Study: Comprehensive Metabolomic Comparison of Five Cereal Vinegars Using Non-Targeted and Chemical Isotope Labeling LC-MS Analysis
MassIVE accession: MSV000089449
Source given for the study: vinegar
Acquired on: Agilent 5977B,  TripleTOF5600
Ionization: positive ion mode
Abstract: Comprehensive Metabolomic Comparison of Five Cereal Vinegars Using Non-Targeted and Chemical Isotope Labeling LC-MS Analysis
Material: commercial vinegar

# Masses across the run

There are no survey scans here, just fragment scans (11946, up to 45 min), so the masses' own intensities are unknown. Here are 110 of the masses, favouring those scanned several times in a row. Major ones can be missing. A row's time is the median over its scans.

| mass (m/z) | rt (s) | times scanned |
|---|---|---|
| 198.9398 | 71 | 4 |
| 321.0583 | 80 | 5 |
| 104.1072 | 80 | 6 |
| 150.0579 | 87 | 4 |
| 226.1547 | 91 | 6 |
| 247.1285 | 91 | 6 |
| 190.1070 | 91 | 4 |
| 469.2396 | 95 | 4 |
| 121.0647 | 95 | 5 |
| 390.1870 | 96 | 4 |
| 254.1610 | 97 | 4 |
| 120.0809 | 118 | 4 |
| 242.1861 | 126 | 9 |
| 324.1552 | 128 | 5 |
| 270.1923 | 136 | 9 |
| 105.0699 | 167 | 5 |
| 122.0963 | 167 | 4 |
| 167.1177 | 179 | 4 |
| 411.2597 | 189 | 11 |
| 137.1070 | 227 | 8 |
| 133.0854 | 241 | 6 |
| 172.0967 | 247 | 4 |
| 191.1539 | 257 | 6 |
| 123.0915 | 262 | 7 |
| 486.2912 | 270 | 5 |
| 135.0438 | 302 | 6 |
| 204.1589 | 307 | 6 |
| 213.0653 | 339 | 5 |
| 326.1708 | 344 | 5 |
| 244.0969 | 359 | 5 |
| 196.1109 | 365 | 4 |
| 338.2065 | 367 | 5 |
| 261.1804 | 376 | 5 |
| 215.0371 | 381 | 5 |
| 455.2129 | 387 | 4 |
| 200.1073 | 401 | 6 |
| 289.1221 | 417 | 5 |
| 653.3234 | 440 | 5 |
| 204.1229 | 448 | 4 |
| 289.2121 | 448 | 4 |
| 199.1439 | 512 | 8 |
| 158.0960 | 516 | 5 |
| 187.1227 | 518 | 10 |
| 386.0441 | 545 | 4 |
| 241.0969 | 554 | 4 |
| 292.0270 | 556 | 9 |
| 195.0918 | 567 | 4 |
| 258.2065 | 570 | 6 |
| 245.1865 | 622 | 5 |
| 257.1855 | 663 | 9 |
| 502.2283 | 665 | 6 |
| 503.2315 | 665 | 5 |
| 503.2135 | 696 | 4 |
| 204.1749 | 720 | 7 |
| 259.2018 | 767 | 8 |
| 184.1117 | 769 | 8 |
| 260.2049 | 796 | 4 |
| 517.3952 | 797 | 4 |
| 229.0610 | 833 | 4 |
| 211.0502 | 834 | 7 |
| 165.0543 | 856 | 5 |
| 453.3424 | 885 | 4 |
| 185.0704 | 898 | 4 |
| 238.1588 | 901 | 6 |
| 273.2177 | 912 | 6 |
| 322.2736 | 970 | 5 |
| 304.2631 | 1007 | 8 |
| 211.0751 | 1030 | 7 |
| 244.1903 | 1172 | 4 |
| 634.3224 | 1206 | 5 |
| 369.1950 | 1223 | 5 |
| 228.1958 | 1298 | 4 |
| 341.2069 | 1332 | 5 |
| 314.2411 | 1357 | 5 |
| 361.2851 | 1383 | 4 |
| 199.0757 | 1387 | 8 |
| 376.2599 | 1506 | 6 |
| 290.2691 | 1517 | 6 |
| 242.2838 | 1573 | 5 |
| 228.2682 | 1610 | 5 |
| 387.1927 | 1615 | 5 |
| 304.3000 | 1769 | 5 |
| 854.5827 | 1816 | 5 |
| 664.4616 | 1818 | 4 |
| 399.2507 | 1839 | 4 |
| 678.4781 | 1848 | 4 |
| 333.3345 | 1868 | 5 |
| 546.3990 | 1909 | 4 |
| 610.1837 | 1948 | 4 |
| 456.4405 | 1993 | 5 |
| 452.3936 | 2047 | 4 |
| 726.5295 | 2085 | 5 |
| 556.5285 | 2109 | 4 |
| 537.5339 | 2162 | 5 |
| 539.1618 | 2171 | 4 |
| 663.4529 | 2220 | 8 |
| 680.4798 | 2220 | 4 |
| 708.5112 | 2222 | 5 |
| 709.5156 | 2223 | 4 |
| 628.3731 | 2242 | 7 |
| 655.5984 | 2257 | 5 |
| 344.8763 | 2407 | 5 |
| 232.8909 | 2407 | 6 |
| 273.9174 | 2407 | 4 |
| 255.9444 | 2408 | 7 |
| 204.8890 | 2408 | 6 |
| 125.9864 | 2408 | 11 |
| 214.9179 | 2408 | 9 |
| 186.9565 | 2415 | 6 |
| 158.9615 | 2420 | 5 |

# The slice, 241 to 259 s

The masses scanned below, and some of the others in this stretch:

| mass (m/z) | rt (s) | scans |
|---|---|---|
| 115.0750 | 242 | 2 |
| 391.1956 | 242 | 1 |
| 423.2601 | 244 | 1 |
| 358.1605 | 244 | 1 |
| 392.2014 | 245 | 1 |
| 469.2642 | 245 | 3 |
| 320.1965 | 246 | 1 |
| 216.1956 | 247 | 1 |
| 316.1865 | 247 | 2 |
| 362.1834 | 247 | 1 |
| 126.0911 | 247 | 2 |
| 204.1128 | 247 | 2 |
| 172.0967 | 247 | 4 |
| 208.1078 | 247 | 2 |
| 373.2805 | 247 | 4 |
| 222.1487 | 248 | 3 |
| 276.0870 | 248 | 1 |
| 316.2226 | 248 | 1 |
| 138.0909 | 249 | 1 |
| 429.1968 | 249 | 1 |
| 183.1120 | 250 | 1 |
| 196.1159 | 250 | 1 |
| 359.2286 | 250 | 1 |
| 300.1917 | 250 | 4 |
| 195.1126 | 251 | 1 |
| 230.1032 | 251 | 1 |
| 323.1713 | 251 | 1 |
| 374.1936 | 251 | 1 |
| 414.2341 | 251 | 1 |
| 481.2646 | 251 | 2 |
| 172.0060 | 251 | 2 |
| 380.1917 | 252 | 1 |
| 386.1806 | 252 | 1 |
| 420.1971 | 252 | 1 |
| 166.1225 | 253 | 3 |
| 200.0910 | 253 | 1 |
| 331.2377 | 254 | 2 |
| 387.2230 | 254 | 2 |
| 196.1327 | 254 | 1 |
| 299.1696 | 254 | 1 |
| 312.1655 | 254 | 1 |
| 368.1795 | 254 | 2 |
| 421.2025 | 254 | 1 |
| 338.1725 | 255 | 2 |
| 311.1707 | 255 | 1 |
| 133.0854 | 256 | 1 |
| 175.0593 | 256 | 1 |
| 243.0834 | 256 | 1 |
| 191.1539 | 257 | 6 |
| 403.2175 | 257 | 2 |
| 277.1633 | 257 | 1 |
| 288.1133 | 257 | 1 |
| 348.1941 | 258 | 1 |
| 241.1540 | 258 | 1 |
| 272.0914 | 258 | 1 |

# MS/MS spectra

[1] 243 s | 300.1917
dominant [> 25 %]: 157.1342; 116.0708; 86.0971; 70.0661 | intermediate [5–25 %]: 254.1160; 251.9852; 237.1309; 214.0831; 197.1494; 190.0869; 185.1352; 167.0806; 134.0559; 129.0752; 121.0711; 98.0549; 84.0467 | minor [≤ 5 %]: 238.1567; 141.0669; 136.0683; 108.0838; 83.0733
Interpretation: Ion C14H26N3O4+, likely [M+H]+ of C14H25N3O4; structure open. Confidence 0.93. Likely class: Carboxylic acids and derivatives.
Chance of each structure for C14H25N3O4 [M+H]+: Ala-Ile-Pro, CCC(C)C(NC(=O)C(C)N)C(=O)N1CCCC1C(=O)O, p=0.11; Ala-Leu-Pro, CC(C)CC(NC(=O)C(C)N)C(=O)N1CCCC1C(=O)O, p=0.09; none of these, p=0.80
Assigned peaks: 238.1567 C12H20N3O2+ (loss of C2H6O2); 214.0831 C8H12N3O4+ (loss of C6H14); 190.0869 C11H12NO2+; 157.1342 C8H17N2O+; 141.0669 C6H9N2O2+; 134.0559 C3H8N3O3+; 116.0708 C5H10NO2+; 86.0971 C5H12N+; 70.0661 C4H8N+

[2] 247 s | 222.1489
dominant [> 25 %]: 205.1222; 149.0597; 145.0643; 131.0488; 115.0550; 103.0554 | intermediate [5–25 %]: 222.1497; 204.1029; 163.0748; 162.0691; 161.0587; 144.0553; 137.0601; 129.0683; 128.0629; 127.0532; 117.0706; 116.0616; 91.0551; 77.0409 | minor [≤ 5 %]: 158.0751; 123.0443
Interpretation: The ion is C13H20NO2+. Confidence 1.00. Likely class: Tetrahydroisoquinolines.
Assigned peaks: 222.1497 precursor; 205.1222 C13H17O2+ (loss of NH3); 163.0748 C10H11O2+ (loss of C3H9N); 149.0597 C9H9O2+ (loss of C4H11N); 145.0643 C10H9O+; 137.0601 C8H9O2+ (loss of C5H11N); 123.0443 C7H7O2+ (loss of C6H13N); 117.0706 C9H9+; 116.0616 C9H8+•; 115.0550 C9H7+; 103.0554 C8H7+; 91.0551 C7H7+

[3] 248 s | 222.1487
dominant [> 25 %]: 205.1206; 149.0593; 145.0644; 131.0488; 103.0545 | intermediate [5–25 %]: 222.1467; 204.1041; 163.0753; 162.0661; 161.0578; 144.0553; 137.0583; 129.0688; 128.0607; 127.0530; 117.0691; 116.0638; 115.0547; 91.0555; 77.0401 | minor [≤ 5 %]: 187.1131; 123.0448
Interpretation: Losses from the precursor: C3H9N to 163.0753. Tentative formulas, best first: C13H20NO2+ 0.75. Top candidate: [M+H]+ of C13H19NO2. Under C13H20NO2+: assigned ions: 187.1131 C13H15O+, 163.0753 C10H11O2+, 149.0593 C9H9O2+, 145.0644 C10H9O+, 123.0448 C7H7O2+, 117.0691 C9H9+, 115.0547 C9H7+, 103.0545 C8H7+, 91.0555 C7H7+. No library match.

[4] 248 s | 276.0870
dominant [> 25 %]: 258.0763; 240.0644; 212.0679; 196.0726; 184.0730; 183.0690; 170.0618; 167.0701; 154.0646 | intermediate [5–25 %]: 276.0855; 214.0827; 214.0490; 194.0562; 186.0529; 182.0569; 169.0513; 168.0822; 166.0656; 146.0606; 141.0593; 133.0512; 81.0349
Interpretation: Formula only (level 4): C14H13NO5, [M+H]+.
Assigned peaks: 276.0855 precursor; 258.0763 C14H12NO4+ (loss of H2O); 240.0644 C14H10NO3+ (loss of 2 H2O); 214.0490 C12H8NO3+ (loss of C2H6O2); 212.0679 C10H12O5+•; 196.0726 C10H12O4+•; 186.0529 C8H10O5+•; 183.0690 C12H9NO+•; 182.0569 C9H10O4+•; 168.0822 C12H10N+; 167.0701 C9H11O3+; 166.0656 C12H8N+; 154.0646 C11H8N+; 146.0606 C9H8NO+

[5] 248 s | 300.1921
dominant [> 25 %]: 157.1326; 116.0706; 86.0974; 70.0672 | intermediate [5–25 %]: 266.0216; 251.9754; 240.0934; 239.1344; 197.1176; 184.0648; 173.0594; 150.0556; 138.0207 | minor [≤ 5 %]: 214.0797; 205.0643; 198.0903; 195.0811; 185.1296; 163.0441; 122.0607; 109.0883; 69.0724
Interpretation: Ion C14H26N3O4+, likely [M+H]+ of C14H25N3O4; structure open. This scan alone may not settle the call. Confidence 0.75.
Chance of each structure for C14H25N3O4 [M+H]+: Leu-Ala-Pro, CC(C)CC(N)C(=O)NC(C)C(=O)N1CCCC1C(=O)O, p=0.09; Ile-Ala-Pro, CCC(C)C(N)C(=O)NC(C)C(=O)N1CCCC1C(=O)O, p=0.09; Ala-Ile-Pro, CCC(C)C(NC(=O)C(C)N)C(=O)N1CCCC1C(=O)O, p=0.08; Ala-Leu-Pro, CC(C)CC(NC(=O)C(C)N)C(=O)N1CCCC1C(=O)O, p=0.04; none of these, p=0.70
Assigned peaks: 197.1176 C11H17O3+; 185.1296 C9H17N2O2+; 150.0556 C8H8NO2+; 116.0706 C5H10NO2+; 86.0974 C5H12N+

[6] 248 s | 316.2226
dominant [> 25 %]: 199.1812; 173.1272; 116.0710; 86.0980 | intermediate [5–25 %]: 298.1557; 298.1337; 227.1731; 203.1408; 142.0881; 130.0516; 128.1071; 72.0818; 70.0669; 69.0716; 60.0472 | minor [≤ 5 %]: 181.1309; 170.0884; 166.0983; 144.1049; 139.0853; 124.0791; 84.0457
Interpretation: Tentative composition C15H30N3O4+. The call may need more than this one scan.

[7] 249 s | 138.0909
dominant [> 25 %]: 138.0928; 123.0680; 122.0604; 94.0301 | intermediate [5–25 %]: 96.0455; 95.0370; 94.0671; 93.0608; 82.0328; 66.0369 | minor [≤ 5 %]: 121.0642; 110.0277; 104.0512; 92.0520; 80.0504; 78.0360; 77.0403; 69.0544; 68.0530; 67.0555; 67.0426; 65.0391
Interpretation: The ion is C8H12NO+. Confidence 1.00.
Assigned peaks: 138.0928 precursor; 123.0680 C7H9NO+•; 122.0604 C7H8NO+ (loss of CH4); 96.0455 C5H6NO+ (loss of C3H6); 95.0370 C5H5NO+•; 94.0301 C5H4NO+ (loss of C3H8); 67.0555 C5H7+ (loss of C3H5NO)

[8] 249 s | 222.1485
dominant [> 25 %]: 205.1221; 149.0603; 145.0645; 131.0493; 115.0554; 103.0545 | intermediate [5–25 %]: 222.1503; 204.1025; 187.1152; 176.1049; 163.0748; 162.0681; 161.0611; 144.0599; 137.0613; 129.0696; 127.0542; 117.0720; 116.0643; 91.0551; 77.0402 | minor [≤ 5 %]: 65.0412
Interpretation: The ion is C13H20NO2+. Confidence 1.00. Likely class: Tetrahydroisoquinolines.
Assigned peaks: 222.1503 precursor; 205.1221 C13H17O2+ (loss of NH3); 163.0748 C10H11O2+ (loss of C3H9N); 149.0603 C9H9O2+ (loss of C4H11N); 145.0645 C10H9O+; 129.0696 C10H9+; 127.0542 C10H7+; 115.0554 C9H7+; 103.0545 C8H7+; 91.0551 C7H7+

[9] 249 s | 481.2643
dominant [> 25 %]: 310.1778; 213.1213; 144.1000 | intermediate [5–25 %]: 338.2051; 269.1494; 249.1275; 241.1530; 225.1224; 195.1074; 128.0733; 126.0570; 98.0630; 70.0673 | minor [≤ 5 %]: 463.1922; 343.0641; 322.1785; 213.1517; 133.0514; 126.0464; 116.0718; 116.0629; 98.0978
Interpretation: Ion C23H37N4O7+, likely [M+H]+ of C23H36N4O7; structure open. Confidence 0.84.
Assigned peaks: 310.1778 C15H24N3O4+; 269.1494 C13H21N2O4+; 249.1275 C18H17O+; 225.1224 C11H17N2O3+; 213.1213 C5H17N4O5+

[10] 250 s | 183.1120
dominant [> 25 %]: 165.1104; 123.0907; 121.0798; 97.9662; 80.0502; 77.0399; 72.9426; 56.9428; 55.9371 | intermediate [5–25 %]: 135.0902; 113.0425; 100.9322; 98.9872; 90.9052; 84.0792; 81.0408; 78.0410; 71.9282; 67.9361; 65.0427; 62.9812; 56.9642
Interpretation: Losses from the precursor: C2H4O2 to 123.0907. Fragments with one fitting formula: 80.0502 C5H6N+. No confident formula. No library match.

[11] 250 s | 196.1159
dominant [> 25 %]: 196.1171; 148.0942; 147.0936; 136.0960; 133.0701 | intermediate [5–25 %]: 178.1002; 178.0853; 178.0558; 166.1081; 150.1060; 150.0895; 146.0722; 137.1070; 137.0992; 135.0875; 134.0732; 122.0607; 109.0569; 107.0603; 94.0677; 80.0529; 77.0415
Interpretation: The ion is C10H15N2O2+. What was isolated is the M+1 isotope of that ion.

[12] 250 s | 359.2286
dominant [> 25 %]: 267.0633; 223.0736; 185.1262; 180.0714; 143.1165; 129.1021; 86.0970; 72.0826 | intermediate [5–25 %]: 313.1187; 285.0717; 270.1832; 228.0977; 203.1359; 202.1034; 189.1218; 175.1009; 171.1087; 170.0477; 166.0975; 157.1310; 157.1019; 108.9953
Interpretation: Tentative composition C16H31N4O5+. This scan alone may not settle the call.

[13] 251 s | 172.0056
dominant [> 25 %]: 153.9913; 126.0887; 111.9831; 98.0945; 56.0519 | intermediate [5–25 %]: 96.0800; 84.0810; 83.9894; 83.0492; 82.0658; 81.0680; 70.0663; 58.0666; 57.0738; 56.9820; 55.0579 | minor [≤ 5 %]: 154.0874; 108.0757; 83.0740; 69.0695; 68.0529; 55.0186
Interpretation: Tentative composition C6H6NO3S+. The call may need more than this one scan. Some main peaks are unassigned, so the spectrum may be mixed.

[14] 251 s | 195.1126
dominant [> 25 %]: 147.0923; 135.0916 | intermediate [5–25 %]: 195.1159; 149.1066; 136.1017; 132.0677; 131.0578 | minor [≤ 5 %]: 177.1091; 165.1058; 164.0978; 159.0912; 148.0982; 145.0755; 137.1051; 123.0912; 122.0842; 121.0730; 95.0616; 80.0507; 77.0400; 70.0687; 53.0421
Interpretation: Ion C10H15N2O2+, likely [M+H]+ of C10H14N2O2; structure open. Confidence 0.94.
Chance of each structure for C10H14N2O2 [M+H]+: [3-(4,6-dimethylpyrimidin-2-yl)oxetan-3-yl]methanol, Cc1cc(C)nc(C2(CO)COC2)n1, p=0.10; none of these, p=0.90
Assigned peaks: 149.1066 C9H13N2+ (loss of CH2O2); 147.0923 C9H11N2+ (loss of CH4O2); 135.0916 C8H11N2+ (loss of C2H4O2); 132.0677 C8H8N2+•; 80.0507 C5H6N+

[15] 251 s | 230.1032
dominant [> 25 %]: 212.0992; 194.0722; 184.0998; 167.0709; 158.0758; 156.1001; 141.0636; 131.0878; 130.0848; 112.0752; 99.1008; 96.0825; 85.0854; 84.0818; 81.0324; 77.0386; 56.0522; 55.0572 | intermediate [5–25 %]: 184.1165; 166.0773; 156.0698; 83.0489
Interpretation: The ion is C10H16NO5+. This scan alone may not settle the call.

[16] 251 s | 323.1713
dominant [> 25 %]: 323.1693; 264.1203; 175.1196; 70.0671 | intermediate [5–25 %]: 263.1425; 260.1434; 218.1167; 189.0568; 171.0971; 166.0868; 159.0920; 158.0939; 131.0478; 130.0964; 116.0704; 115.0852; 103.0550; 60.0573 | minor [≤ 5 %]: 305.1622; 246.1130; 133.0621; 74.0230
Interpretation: Losses from the precursor: H2O to 305.1622. Fragments with one fitting formula: 159.0920 C10H11N2+, 116.0704 C5H10NO2+, 103.0550 C8H7+, 74.0230 C2H4NO2+. No confident formula. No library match.

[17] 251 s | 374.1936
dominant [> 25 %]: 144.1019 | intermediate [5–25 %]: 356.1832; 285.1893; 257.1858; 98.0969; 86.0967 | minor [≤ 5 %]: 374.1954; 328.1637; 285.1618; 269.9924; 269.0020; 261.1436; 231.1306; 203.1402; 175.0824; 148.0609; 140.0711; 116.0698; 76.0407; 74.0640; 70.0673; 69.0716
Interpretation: Fragments with one fitting formula: 98.0969 C6H12N+, 86.0967 C5H12N+. No confident formula. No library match.

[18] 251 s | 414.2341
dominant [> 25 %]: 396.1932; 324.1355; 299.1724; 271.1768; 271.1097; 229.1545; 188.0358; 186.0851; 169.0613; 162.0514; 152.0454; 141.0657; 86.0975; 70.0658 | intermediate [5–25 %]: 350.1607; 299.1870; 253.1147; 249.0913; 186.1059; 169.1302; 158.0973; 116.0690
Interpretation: Tentative composition C18H32N5O6+. Confidence 0.88.
Assigned peaks: 350.1607 C16H22N4O5+•; 299.1724 C13H23N4O4+; 271.1768 C12H23N4O3+; 271.1097 C15H15N2O3+; 253.1147 C7H17N4O6+; 229.1545 C11H21N2O3+; 188.0358 C10H6NO3+; 169.0613 C7H9N2O3+; 162.0514 C4H8N3O4+; 158.0973 C11H12N+; 152.0454 C6H6N3O2+; 141.0657 C6H9N2O2+; 86.0975 C5H12N+; 70.0658 C4H8N+

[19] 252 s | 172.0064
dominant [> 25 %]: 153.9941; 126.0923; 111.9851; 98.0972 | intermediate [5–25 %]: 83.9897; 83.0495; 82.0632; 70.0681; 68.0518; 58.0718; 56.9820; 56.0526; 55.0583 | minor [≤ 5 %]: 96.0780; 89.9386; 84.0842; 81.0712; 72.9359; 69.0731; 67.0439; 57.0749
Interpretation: The ion is C6H6NO3S+. Some main peaks are unassigned, so the spectrum may be mixed.

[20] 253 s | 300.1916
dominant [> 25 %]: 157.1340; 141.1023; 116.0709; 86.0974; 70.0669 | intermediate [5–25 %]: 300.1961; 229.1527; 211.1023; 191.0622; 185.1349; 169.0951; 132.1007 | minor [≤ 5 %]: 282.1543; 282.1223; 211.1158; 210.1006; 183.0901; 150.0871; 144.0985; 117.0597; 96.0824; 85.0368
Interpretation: Ion C14H26N3O4+, likely [M+H]+ of C14H25N3O4; structure open. Confidence 0.92. Likely class: Carboxylic acids and derivatives. This scan alone may not settle the call.
Chance of each structure for C14H25N3O4 [M+H]+: Ala-Ile-Pro, CCC(C)C(NC(=O)C(C)N)C(=O)N1CCCC1C(=O)O, p=0.10; Ala-Leu-Pro, CC(C)CC(NC(=O)C(C)N)C(=O)N1CCCC1C(=O)O, p=0.08; none of these, p=0.82
Assigned peaks: 300.1961 precursor; 157.1340 C8H17N2O+; 141.1023 C7H13N2O+; 116.0709 C5H10NO2+; 86.0974 C5H12N+

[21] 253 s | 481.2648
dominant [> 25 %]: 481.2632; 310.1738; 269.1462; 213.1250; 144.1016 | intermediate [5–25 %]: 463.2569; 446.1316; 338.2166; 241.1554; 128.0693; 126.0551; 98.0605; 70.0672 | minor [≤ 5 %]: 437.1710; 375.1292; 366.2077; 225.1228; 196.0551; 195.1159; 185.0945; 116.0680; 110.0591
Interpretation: Ion C23H37N4O7+, likely [M+H]+ of C23H36N4O7; structure open. Confidence 0.84.
Assigned peaks: 481.2632 precursor; 463.2569 C23H35N4O6+ (loss of H2O); 269.1462 C8H21N4O6+; 241.1554 C12H21N2O3+; 213.1250 C10H17N2O3+; 144.1016 C7H14NO2+; 126.0551 C6H8NO2+; 98.0605 C5H8NO+

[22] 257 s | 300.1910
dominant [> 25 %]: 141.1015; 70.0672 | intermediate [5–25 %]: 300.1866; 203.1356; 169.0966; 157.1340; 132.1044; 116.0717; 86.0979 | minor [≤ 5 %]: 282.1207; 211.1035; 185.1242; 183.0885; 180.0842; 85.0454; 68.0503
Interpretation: The ion is C14H26N3O4+. This scan alone may not settle the call. Some main peaks are unassigned, so the spectrum may be mixed.

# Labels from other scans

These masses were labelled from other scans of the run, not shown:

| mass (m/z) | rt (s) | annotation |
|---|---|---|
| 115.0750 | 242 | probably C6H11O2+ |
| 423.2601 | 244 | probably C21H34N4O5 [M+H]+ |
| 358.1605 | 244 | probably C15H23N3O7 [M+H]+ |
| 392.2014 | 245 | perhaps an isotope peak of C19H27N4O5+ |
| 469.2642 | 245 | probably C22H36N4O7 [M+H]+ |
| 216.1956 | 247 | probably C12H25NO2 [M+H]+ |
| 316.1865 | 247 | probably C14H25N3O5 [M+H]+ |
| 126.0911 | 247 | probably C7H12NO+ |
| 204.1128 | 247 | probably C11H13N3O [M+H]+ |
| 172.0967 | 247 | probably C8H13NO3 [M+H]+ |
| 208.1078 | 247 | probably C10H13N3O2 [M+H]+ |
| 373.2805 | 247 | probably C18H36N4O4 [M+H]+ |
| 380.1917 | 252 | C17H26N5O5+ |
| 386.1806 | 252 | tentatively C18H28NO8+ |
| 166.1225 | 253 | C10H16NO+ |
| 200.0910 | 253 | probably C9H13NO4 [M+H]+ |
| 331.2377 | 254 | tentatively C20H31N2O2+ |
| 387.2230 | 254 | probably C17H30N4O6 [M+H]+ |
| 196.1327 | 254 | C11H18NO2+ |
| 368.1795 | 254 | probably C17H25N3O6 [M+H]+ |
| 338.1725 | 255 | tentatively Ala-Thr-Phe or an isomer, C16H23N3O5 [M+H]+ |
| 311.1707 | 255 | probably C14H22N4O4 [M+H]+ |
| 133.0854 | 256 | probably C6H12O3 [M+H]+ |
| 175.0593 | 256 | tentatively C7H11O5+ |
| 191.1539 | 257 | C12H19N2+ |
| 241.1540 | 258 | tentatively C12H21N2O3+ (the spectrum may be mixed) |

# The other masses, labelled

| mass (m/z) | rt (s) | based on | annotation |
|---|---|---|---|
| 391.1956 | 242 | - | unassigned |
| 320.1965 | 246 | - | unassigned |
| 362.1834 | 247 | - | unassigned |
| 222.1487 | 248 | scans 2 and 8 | C13H20NO2+ |
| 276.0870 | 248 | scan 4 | probably C14H13NO5 [M+H]+ |
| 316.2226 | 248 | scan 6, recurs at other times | tentatively C15H30N3O4+ (perhaps background, or a peak's tail) |
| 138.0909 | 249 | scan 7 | C8H12NO+ |
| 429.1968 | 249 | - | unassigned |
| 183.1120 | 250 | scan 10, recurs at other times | unassigned (perhaps background, or a peak's tail) |
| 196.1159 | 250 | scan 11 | perhaps an isotope peak of C10H15N2O2+ |
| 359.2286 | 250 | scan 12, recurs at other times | tentatively C16H31N4O5+ (perhaps background, or a peak's tail) |
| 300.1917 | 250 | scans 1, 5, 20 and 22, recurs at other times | probably C14H25N3O4 [M+H]+ (perhaps background, or a peak's tail) |
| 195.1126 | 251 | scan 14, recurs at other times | probably C10H14N2O2 [M+H]+ (perhaps background, or a peak's tail) |
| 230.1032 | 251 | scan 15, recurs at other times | probably C10H16NO5+ (perhaps background, or a peak's tail) |
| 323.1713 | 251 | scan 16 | unassigned |
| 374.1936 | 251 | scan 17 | unassigned |
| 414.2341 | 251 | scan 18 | tentatively C18H32N5O6+ |
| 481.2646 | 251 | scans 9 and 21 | probably C23H36N4O7 [M+H]+ |
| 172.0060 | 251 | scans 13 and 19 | tentatively C6H6NO3S+ (the spectrum may be mixed) |
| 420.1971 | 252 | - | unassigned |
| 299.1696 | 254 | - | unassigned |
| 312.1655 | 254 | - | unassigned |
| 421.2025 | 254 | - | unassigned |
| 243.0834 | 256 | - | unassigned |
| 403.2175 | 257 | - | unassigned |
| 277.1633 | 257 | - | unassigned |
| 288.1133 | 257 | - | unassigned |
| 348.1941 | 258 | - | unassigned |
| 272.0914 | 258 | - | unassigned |